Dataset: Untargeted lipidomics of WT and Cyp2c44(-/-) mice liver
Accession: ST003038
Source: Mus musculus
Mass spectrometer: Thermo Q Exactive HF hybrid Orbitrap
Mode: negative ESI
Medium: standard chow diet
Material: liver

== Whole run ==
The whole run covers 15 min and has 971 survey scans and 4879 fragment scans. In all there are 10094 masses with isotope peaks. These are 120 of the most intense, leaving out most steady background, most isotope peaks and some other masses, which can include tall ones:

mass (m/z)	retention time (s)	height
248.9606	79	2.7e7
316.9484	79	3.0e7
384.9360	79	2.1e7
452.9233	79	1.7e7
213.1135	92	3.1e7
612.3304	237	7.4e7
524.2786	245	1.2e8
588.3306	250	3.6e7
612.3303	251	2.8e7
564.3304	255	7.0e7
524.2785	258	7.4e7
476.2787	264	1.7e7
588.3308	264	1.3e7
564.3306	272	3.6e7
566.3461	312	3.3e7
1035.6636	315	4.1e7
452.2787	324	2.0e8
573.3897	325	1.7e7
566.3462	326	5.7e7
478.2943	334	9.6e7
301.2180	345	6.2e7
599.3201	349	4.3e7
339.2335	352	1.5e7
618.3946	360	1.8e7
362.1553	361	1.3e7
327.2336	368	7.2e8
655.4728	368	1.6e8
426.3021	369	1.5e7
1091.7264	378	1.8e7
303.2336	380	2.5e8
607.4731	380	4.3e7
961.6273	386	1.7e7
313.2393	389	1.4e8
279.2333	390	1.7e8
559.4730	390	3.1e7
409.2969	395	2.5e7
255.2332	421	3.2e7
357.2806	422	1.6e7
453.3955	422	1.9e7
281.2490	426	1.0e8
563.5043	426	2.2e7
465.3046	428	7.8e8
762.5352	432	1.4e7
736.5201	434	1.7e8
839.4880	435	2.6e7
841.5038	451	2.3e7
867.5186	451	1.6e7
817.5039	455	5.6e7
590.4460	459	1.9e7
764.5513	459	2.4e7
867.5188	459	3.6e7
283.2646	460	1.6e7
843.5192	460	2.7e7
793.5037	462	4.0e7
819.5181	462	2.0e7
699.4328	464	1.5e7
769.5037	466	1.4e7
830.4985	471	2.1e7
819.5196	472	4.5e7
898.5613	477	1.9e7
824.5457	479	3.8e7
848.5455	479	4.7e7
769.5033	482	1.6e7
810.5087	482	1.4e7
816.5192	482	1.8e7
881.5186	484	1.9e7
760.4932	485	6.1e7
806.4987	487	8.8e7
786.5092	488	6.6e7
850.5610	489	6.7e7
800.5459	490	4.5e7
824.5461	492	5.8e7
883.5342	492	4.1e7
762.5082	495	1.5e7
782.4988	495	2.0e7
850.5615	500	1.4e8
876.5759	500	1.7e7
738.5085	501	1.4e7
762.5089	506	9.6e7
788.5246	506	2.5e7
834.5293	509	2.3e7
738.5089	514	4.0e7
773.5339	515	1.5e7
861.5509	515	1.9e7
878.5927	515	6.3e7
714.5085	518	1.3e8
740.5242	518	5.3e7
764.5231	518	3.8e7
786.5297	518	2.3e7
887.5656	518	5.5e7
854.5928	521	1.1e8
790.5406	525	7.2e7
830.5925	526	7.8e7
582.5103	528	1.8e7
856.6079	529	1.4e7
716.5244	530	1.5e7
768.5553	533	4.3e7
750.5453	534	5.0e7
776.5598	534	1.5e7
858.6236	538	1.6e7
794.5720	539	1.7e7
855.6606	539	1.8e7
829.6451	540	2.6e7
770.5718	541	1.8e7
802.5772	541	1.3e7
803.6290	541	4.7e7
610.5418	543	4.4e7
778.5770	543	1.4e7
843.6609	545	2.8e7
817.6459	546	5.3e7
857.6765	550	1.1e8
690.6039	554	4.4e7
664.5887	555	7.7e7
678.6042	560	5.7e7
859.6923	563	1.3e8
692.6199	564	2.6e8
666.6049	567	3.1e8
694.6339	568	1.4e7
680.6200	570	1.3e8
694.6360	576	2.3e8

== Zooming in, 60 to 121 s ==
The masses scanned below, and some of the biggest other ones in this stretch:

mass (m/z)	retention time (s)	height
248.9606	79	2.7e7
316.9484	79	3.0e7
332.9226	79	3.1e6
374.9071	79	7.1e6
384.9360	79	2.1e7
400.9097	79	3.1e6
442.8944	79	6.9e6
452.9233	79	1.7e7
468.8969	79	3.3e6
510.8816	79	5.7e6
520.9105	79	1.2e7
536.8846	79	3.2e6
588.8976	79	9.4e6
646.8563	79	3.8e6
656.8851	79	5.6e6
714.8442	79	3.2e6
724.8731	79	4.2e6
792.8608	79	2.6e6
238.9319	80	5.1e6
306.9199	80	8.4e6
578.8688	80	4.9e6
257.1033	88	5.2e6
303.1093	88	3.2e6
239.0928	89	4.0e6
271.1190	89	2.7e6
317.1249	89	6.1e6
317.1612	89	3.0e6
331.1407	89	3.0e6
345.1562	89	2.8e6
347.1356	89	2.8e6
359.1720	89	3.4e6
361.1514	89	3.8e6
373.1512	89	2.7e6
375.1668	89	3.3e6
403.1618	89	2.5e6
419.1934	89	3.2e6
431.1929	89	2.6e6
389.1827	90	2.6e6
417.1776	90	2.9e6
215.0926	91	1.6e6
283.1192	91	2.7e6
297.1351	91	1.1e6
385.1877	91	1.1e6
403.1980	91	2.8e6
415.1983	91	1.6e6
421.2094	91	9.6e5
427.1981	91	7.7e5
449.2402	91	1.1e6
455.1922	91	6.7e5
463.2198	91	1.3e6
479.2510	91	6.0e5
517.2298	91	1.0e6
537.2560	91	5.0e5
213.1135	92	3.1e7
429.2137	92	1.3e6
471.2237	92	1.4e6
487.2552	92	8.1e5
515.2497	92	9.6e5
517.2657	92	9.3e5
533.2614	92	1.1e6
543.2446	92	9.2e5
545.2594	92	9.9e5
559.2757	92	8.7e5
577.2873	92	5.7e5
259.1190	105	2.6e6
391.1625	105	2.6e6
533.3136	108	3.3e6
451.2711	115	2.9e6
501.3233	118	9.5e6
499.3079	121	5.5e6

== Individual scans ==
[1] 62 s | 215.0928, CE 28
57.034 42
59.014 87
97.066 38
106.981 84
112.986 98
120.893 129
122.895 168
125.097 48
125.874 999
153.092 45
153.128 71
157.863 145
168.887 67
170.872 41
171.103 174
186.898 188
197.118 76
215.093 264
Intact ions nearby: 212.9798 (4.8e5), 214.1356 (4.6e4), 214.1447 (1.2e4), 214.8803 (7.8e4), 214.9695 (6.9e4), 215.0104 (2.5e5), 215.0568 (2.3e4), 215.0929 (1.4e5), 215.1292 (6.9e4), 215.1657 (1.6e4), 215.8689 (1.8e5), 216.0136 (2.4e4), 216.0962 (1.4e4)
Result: Composition C10H15O5-; not identified further. A better scan would help confirm this. The spectrum may be mixed.

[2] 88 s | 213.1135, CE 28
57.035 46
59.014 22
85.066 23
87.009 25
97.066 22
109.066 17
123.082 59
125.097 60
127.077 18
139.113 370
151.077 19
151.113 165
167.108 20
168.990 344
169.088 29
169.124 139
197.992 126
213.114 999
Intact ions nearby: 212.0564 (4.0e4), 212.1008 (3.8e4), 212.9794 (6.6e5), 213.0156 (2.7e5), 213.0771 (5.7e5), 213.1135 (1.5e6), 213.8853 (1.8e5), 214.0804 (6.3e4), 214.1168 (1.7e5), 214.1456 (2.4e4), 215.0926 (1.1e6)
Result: Fragment formulas: 169.124 C10H17O2-, 151.113 C10H15O-, 139.113 C9H15O-. Composition C11H17O4-; not identified further. Estimated probability 1.00.

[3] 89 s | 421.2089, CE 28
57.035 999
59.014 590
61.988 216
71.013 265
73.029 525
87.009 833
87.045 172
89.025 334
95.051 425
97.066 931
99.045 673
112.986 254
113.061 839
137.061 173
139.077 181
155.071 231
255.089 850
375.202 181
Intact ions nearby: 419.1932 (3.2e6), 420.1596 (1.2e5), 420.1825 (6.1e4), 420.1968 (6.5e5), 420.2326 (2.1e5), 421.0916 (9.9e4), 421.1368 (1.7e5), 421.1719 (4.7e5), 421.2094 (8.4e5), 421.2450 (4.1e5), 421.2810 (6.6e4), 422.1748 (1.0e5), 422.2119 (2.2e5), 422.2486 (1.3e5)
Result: Tentative composition C19H33O10-. This ion alone may not settle the call. Estimated probability 0.71. The spectrum may be mixed.

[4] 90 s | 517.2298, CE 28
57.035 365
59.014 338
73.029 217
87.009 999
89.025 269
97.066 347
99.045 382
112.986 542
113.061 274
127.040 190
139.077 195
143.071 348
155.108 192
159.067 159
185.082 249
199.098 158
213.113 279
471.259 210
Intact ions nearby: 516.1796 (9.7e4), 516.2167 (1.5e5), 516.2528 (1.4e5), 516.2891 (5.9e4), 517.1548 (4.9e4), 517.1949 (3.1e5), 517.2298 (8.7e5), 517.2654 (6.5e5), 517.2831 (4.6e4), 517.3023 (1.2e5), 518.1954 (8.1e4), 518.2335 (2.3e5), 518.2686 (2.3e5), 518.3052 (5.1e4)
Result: Assigned product ions: 143.071 C7H11O3-, 99.045 C5H7O2-, 97.066 C6H9O-, 87.009 C3H3O3-, 59.014 C2H3O2-, 57.035 C3H5O-. Tentative composition C24H37O12-. Estimated probability 0.56. The spectrum may be mixed.

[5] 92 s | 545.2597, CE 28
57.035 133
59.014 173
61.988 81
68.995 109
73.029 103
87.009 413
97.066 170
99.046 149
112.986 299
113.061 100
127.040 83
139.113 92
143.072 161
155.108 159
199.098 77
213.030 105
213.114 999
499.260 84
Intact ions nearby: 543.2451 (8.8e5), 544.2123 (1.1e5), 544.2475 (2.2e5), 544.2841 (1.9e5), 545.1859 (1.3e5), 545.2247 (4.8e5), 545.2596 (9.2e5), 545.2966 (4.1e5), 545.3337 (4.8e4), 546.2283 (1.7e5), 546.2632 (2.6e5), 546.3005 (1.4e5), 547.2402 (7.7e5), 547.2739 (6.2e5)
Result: Low-mass fragments fit 155.108 C9H15O2-, 143.072 C7H11O3-, 97.066 C6H9O-, 87.009 C3H3O3-, 59.014 C2H3O2-. No formula scored well. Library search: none. The spectrum may be mixed.

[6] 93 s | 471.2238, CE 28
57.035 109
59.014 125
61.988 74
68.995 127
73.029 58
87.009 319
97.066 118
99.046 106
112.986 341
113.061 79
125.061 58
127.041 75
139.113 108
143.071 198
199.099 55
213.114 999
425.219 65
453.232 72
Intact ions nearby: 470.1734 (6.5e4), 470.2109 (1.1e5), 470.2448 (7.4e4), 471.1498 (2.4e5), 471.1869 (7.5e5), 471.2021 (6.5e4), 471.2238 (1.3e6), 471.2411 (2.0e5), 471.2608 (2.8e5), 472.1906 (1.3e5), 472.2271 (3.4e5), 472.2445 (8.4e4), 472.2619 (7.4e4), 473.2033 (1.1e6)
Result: Tentative composition C23H35O10-. This ion alone may not settle the call. Estimated probability 0.85. The spectrum may be mixed.

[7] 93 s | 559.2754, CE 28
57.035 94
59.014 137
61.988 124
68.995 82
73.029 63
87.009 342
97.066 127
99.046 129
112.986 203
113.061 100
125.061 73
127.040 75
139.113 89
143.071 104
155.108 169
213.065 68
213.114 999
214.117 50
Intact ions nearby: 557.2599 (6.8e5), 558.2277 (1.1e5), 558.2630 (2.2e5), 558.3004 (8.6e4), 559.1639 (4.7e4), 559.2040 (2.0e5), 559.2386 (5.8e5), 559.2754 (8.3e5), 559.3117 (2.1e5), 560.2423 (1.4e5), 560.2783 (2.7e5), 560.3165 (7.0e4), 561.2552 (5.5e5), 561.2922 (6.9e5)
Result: Tentative composition C27H43O12-. The call may need more than this one scan. Estimated probability 0.62. The spectrum may be mixed.

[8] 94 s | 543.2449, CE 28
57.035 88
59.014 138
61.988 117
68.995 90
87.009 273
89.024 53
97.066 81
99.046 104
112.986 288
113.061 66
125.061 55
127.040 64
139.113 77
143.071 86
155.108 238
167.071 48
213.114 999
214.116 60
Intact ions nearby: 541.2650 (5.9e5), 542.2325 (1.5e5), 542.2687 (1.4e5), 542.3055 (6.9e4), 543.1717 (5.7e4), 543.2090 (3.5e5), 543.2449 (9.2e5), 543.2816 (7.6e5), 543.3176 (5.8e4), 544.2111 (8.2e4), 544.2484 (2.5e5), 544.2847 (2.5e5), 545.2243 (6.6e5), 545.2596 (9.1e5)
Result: Low-mass fragments fit 155.108 C9H15O2-, 99.046 C5H7O2-, 87.009 C3H3O3-, 59.014 C2H3O2-, 57.035 C3H5O-. No formula scored well. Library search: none. The spectrum may be mixed.

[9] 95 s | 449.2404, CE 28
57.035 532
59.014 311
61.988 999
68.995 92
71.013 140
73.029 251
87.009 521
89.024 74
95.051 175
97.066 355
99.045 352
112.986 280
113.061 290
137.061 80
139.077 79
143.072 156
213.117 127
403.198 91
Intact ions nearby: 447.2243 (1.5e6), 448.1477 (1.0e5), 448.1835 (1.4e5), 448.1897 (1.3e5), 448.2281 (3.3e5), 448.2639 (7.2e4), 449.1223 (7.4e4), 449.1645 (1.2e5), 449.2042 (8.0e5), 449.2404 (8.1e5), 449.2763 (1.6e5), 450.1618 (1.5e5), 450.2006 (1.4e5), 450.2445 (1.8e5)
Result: Tentative composition C21H37O10-. The call may need more than this one scan. Estimated probability 0.73. The spectrum may be mixed.

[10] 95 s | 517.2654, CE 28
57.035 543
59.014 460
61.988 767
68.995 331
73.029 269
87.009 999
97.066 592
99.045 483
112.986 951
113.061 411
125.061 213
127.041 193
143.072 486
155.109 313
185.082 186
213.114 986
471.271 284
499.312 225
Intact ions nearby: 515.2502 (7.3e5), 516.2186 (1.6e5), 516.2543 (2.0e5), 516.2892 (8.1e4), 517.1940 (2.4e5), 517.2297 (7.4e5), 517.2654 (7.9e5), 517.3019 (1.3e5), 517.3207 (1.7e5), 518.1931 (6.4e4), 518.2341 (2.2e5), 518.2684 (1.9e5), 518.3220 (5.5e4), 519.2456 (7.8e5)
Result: Assigned product ions: 213.114 C11H17O4-, 87.009 C3H3O3-. Tentative composition C25H41O11-. Estimated probability 0.77. The spectrum may be mixed.

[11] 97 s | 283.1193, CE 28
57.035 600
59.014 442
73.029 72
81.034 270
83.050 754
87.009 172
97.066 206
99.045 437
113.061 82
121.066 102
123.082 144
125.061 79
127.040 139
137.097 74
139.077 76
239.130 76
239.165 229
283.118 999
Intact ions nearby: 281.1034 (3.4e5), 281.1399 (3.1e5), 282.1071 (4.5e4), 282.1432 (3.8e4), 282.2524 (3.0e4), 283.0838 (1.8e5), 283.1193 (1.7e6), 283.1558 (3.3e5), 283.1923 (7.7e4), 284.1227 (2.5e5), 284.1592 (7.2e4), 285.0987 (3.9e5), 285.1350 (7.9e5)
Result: C14H19O6-; most likely C14H20O6 as [M-H]-. No structure assigned. Estimated probability 0.88.

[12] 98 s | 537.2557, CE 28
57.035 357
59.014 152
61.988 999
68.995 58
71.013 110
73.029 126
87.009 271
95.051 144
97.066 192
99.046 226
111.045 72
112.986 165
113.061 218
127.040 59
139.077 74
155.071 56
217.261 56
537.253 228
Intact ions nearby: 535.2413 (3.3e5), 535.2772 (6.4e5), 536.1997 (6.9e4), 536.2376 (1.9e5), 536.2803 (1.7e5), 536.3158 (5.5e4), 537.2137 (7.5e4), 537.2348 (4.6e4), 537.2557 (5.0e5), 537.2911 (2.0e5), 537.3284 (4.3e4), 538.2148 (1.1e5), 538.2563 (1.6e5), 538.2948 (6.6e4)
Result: Composition C24H41O13-; not identified further. A better scan would help confirm this. Estimated probability 0.91.

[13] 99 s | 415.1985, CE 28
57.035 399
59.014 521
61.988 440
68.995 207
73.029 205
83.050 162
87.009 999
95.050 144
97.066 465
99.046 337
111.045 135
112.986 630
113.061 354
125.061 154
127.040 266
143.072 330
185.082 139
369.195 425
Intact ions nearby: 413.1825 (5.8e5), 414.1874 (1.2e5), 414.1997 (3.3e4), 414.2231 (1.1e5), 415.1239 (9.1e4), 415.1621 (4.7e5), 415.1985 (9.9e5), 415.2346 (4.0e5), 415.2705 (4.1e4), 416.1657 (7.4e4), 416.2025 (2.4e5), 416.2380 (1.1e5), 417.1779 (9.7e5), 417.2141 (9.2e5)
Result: Tentative composition C20H31O9-. This ion alone may not settle the call. Estimated probability 0.85. The spectrum may be mixed.

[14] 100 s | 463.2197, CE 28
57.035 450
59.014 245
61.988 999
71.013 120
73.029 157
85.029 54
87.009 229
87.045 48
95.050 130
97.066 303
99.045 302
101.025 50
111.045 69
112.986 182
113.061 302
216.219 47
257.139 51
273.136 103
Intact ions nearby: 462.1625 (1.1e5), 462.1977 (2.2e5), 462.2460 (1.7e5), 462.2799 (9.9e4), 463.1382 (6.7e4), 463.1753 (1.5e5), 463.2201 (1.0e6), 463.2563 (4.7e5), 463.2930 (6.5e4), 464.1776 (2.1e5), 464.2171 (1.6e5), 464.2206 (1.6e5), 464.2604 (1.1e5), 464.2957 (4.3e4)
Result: Tentative composition C21H35O11-. Estimated probability 0.64.

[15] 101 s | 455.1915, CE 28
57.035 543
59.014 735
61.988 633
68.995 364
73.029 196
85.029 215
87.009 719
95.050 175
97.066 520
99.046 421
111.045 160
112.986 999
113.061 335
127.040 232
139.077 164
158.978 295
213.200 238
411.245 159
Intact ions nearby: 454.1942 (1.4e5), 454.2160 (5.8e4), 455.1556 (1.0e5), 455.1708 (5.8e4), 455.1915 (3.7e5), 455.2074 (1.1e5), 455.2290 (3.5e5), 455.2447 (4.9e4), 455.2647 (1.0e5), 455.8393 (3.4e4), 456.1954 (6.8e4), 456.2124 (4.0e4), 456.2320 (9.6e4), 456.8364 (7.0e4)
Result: Tentative composition C20H32NaO10-. This ion alone may not settle the call. Estimated probability 0.62. The spectrum may be mixed.

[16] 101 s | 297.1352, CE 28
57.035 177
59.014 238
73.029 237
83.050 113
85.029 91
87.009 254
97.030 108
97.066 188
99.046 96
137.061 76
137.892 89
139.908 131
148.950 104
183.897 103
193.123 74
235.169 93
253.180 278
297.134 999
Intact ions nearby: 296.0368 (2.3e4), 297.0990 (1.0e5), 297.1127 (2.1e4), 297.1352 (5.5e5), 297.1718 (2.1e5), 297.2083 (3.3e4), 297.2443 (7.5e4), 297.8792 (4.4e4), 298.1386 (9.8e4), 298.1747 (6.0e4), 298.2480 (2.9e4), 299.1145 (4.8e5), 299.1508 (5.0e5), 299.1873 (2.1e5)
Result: Fragment formulas: 87.009 C3H3O3-, 59.014 C2H3O2-. Tentative composition C15H21O6-. Estimated probability 0.63.

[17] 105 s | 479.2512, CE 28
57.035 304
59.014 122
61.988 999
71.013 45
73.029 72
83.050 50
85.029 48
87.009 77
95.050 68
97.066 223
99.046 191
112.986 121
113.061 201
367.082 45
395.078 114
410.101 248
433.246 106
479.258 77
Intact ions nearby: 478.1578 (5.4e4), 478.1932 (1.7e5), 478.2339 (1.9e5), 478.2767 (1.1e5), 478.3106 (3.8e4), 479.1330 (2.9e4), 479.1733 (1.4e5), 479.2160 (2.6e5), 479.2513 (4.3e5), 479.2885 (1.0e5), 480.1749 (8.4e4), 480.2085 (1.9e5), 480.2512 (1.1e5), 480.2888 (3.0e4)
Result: Tentative composition C22H39O11-. The call may need more than this one scan. Some main peaks are unassigned, so the spectrum may be mixed. The spectrum may be mixed.

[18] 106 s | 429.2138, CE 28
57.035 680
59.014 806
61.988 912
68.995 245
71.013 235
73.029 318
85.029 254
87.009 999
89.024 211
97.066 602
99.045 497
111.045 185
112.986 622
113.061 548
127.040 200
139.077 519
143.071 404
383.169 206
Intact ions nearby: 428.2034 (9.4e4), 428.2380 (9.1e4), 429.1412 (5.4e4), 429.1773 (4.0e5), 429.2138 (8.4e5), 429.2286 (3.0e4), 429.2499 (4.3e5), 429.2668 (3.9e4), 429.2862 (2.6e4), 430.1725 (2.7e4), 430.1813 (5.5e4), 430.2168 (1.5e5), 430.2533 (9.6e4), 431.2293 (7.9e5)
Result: Low-mass fragments fit 113.061 C6H9O2-, 97.066 C6H9O-, 87.009 C3H3O3-, 59.014 C2H3O2-, 57.035 C3H5O-. No formula scored well. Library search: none. The spectrum may be mixed.

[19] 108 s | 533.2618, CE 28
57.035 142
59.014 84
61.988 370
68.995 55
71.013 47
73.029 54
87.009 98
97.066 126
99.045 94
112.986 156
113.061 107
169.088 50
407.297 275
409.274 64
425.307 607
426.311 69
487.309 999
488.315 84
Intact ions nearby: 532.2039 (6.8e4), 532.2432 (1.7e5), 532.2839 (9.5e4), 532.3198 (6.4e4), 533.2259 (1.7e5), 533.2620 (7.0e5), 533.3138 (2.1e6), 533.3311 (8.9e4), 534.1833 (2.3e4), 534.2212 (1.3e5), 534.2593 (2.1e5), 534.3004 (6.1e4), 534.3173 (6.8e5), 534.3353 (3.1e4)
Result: Low-mass fragments fit 113.061 C6H9O2-, 99.045 C5H7O2-, 97.066 C6H9O-, 87.009 C3H3O3-, 57.035 C3H5O-. No formula scored well. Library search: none. The spectrum may be mixed.

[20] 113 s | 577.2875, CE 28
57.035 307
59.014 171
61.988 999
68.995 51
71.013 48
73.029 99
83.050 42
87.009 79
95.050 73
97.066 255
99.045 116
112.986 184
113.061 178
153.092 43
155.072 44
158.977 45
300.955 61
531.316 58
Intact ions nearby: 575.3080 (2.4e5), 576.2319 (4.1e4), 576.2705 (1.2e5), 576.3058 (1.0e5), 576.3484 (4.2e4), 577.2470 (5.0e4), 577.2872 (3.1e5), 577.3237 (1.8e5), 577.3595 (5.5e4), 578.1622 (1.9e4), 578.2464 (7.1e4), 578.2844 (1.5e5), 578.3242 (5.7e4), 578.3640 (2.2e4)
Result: Tentative composition C27H45O13-. This ion alone may not settle the call. Some main peaks are unassigned, so the spectrum may be mixed.

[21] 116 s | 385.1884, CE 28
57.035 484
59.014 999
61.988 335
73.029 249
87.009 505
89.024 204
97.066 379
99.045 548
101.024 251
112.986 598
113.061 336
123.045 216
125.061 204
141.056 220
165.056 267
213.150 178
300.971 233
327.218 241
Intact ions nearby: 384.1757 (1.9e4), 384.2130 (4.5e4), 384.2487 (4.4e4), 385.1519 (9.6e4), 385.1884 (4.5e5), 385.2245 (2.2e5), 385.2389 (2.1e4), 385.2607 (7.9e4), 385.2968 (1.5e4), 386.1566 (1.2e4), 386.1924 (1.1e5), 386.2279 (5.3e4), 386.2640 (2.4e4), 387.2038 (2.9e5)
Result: Low-mass fragments fit 99.045 C5H7O2-, 97.066 C6H9O-, 87.009 C3H3O3-, 59.014 C2H3O2-, 57.035 C3H5O-. No formula scored well. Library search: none.

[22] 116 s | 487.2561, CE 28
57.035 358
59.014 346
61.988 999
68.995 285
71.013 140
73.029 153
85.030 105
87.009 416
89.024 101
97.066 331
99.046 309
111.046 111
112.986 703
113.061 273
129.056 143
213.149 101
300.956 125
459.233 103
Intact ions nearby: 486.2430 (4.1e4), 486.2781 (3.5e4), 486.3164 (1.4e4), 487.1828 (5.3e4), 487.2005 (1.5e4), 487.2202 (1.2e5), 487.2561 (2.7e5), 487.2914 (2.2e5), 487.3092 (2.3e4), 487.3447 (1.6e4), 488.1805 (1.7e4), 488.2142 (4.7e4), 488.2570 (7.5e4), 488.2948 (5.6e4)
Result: Low-mass fragments fit 99.046 C5H7O2-, 97.066 C6H9O-, 87.009 C3H3O3-, 59.014 C2H3O2-, 57.035 C3H5O-. No formula scored well. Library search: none. The spectrum may be mixed.

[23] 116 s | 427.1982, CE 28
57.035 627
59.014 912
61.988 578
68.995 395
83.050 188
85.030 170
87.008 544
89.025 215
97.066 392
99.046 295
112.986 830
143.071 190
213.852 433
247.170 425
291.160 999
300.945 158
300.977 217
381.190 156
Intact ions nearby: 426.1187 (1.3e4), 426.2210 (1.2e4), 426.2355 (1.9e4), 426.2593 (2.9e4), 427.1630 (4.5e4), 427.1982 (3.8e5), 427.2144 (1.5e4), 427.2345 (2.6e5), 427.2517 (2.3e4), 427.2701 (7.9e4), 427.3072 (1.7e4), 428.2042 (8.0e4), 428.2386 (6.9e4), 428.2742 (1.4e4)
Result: Tentative composition C21H31O9-. Estimated probability 0.51. The spectrum may be mixed.

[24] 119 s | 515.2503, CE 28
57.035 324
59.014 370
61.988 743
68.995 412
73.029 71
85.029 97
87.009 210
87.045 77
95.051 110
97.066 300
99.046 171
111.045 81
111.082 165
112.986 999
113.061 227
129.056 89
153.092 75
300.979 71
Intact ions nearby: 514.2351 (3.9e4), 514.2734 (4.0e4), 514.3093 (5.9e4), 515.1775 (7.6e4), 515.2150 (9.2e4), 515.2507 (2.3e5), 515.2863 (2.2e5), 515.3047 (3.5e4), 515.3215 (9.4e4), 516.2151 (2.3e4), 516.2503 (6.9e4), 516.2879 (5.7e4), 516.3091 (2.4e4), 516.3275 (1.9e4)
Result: Tentative composition C25H39O11-. The spectrum may be mixed.

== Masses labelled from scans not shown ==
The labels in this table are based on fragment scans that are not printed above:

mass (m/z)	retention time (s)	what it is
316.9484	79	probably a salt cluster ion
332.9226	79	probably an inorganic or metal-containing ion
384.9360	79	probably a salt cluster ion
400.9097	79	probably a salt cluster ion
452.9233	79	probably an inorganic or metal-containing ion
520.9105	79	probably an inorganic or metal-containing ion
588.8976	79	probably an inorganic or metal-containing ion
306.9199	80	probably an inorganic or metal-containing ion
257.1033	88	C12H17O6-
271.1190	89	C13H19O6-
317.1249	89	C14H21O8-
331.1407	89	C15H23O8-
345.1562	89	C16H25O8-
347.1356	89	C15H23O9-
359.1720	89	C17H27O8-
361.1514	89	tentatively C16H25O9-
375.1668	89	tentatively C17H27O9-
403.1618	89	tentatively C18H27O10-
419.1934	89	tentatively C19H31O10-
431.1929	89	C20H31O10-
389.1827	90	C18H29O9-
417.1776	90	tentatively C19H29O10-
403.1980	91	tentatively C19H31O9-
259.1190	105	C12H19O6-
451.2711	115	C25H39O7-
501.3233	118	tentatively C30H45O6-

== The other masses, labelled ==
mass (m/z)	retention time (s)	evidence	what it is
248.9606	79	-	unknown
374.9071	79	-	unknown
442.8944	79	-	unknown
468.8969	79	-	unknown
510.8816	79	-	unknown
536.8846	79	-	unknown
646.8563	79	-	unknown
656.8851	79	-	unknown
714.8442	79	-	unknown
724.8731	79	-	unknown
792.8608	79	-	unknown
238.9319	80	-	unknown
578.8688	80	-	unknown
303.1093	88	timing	probably [M+HCOO]- of the molecule that gives 257.1033 (C12H18O6)
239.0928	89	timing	probably [M-H-H2O]- of the molecule that gives 257.1033 (C12H18O6)
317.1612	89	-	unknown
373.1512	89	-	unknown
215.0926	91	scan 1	probably C10H15O5- (the spectrum may be mixed)
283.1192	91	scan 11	probably C14H20O6 [M-H]-
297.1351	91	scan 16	tentatively C15H21O6-
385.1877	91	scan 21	unknown
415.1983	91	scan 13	tentatively C20H31O9- (the spectrum may be mixed)
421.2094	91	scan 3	tentatively C19H33O10- (the spectrum may be mixed)
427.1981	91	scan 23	tentatively C21H31O9- (the spectrum may be mixed)
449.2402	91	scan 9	tentatively C21H37O10- (the spectrum may be mixed)
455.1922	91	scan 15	tentatively C20H32NaO10- (the spectrum may be mixed)
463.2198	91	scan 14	tentatively C21H35O11-
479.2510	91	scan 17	tentatively C22H39O11- (the spectrum may be mixed)
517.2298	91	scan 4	tentatively C24H37O12- (the spectrum may be mixed)
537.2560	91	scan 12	probably C24H41O13-
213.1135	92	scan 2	C11H17O4-
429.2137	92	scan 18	unknown
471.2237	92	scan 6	tentatively C23H35O10- (the spectrum may be mixed)
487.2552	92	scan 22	unknown
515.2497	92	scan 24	tentatively C25H39O11- (the spectrum may be mixed)
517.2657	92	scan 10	tentatively C25H41O11- (the spectrum may be mixed)
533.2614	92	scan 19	unknown
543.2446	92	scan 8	unknown
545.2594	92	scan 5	unknown
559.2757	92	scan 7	tentatively C27H43O12- (the spectrum may be mixed)
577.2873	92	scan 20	tentatively C27H45O13- (the spectrum may be mixed)
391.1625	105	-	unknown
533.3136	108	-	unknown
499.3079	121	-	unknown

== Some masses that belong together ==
- At 88 s, 3 masses probably come from one molecule, C12H18O6: 257.1033 [M-H]-, 303.1093 [M+HCOO]- and 239.0928 [M-H-H2O]-.